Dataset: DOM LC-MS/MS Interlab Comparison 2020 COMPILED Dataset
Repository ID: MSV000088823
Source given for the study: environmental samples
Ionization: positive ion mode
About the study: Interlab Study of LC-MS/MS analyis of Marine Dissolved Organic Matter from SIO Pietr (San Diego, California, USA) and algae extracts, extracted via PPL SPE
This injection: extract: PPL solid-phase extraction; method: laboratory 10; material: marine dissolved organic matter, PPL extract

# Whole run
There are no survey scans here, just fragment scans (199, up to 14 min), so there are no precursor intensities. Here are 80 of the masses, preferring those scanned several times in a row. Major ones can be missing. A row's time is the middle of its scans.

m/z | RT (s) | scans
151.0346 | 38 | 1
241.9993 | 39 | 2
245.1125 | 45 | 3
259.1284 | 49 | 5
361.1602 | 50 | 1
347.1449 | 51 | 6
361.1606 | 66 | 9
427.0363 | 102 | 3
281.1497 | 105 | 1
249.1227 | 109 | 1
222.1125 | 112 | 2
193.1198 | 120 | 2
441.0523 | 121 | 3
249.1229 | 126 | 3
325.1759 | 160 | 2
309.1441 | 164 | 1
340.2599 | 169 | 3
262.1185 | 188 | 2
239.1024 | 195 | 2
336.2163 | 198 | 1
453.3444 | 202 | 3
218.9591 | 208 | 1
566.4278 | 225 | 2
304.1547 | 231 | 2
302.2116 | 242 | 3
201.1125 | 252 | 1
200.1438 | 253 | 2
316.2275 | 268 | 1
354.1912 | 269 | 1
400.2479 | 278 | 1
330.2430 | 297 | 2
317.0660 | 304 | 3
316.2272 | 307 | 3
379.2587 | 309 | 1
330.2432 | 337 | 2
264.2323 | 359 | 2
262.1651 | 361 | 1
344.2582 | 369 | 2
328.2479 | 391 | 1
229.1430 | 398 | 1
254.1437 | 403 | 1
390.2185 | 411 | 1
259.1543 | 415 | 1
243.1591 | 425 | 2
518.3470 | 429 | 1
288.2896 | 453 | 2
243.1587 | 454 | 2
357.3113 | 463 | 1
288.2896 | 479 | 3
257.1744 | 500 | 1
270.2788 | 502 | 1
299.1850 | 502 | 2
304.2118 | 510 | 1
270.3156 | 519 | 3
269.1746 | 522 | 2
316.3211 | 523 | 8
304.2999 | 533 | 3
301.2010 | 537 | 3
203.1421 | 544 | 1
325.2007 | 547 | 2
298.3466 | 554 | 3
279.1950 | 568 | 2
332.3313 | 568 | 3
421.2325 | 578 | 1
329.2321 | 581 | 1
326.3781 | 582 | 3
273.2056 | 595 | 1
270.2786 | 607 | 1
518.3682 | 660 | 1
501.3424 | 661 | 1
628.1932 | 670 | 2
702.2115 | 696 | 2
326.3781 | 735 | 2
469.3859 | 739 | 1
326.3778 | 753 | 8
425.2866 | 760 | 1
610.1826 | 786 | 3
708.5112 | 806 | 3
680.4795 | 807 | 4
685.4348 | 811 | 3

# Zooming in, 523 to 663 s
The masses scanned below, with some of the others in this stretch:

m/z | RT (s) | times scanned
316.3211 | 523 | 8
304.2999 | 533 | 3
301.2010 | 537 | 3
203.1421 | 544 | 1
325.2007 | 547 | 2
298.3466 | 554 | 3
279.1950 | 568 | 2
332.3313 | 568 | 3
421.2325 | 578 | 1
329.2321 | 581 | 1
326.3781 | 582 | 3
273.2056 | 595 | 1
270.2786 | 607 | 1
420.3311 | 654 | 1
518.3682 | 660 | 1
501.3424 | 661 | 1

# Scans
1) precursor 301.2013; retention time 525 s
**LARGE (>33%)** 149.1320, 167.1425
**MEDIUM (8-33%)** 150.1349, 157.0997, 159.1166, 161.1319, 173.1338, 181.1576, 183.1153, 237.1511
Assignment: Candidate ion formulas, none certain: C16H29O5+, score 0.55. If right, neutral C16H28O5, [M+H]+. Assuming C16H29O5+: fragment formulas: 167.1425 C11H19O+, 161.1319 C12H17+, 159.1166 C12H15+, 149.1320 C11H17+.

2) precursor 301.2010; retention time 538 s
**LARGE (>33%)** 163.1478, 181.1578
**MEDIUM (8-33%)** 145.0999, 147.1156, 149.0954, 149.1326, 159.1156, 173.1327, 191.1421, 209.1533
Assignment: Small ions: 163.1478 C12H19+, 149.1326 C11H17+.

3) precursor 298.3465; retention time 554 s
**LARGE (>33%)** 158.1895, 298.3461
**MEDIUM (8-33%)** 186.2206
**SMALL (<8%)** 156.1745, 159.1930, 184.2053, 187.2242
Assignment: Ion formula probably C20H44N+. The call may need more than this one scan. Estimated probability 0.63.
Annotated peaks: 156.1745: C10H22N+ (C10H22 lost) | 158.1895: C10H24N+ (C10H20 lost) | 184.2053: C12H26N+ (C8H18 lost) | 298.3461: precursor

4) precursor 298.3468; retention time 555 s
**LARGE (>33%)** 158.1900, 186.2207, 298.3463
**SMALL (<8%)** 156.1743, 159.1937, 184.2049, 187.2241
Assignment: Ion formula probably C20H44N+. The call may need more than this one scan. Estimated probability 0.65.
Annotated peaks: 156.1743: C10H22N+ (C10H22 lost) | 158.1900: C10H24N+ (C10H20 lost) | 298.3463: precursor

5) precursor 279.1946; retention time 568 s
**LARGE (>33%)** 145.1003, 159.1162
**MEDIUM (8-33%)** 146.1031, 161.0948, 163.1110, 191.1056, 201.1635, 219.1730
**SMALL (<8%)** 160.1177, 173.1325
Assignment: Mass differences fit C2H4O2 to 219.1730. Small ions: 173.1325 C13H17+.

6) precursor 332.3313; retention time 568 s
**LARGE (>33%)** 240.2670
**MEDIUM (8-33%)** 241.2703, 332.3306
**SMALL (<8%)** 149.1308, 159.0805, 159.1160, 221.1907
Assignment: The ion is C23H42N+.

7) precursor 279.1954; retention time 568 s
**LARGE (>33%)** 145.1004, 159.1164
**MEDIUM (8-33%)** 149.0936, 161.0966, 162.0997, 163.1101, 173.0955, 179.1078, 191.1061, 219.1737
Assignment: Mass differences fit C2H4O2 to 219.1737. Small ions: 159.1164 C12H15+.

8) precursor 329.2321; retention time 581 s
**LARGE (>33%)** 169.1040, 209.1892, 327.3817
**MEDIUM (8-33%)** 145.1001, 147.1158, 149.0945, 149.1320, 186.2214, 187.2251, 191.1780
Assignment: Ion formula probably C18H33O5+. This scan alone may not settle the call. Much of the strong signal is not assigned to this ion.

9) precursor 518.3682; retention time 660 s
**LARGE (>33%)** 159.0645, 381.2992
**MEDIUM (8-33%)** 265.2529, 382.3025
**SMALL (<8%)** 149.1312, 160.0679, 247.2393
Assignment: C27H52NO8+; most likely C27H48O8 as [M+NH4]+. No structure assigned. Estimated probability 0.75.
Annotated peaks: 159.0645: C7H11O4+ | 265.2529: C18H33O+ | 381.2992: C23H41O4+ (C4H11NO4 lost)
Possible structures for C27H48O8 [M+NH4]+ (probability): 2,3-diacetyloxypropyl 12-acetyloxyoctadecanoate, CCCCCCC(CCCCCCCCCCC(=O)OCC(COC(C)=O)OC(C)=O)OC(C)=O: 28% | 1,3-diacetyloxypropan-2-yl 10-acetyloxyoctadecanoate, CCCCCCCCC(CCCCCCCCC(=O)OC(COC(C)=O)COC(C)=O)OC(C)=O: 9% | CCCCCCCC(CCCCCCCCCC(=O)OCC(COC(C)=O)OC(C)=O)OC(C)=O: 9% | 2,3-diacetyloxypropyl 10-acetyloxyoctadecanoate, CCCCCCCCC(CCCCCCCCC(=O)OCC(COC(C)=O)OC(C)=O)OC(C)=O: 8% | 2,3-diacetyloxypropyl 9-acetyloxyoctadecanoate, CCCCCCCCCC(CCCCCCCC(=O)OCC(COC(C)=O)OC(C)=O)OC(C)=O: 6% | none of these: 40%

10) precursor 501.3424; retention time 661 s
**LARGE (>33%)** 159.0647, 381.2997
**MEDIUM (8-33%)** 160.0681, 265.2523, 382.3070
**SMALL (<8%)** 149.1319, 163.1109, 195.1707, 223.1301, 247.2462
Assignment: Elutes with scan 9, and the two masses fit one molecule, C27H48O8, as [M+NH4]+ there and [M+H]+ here. The ion is then C27H49O8+.
Annotated peaks: 149.1319: C11H17+ | 159.0647: C7H11O4+ | 163.1109: C11H15O+ | 265.2523: C18H33O+ | 381.2997: C23H41O4+ (C4H8O4 lost)
Possible structures for C27H48O8 [M+H]+ (probability): 2,3-diacetyloxypropyl 12-acetyloxyoctadecanoate, CCCCCCC(CCCCCCCCCCC(=O)OCC(COC(C)=O)OC(C)=O)OC(C)=O: 25% | CCCCCCCC(CCCCCCCCCC(=O)OCC(COC(C)=O)OC(C)=O)OC(C)=O: 6% | 2,3-diacetyloxypropyl 3-acetyloxyoctadecanoate, CCCCCCCCCCCCCCCC(CC(=O)OCC(COC(C)=O)OC(C)=O)OC(C)=O: 5% | 2,3-diacetyloxypropyl 9-acetyloxyoctadecanoate, CCCCCCCCCC(CCCCCCCC(=O)OCC(COC(C)=O)OC(C)=O)OC(C)=O: 4% | none of these: 60%

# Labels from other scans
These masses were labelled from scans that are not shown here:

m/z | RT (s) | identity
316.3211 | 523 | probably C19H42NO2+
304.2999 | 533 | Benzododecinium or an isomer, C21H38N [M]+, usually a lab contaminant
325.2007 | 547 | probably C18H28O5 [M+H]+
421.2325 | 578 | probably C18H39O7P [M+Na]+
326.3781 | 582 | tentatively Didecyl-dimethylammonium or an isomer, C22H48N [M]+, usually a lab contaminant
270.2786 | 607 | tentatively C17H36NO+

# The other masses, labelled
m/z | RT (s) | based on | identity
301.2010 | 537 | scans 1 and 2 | unlabelled
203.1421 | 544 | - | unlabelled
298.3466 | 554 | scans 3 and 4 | tentatively C20H44N+
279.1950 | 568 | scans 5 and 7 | unlabelled
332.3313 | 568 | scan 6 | probably C23H42N+
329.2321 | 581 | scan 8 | tentatively C18H33O5+ (the spectrum may be mixed)
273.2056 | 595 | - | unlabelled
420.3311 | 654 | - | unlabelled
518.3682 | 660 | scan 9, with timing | probably [M+NH4]+ of the molecule that gives 501.3424 (C27H48O8)
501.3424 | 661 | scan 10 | probably C27H48O8 [M+H]+

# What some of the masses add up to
- At 661 s, 2 masses probably come from one molecule, C27H48O8: 501.3424 [M+H]+ and 518.3682 [M+NH4]+.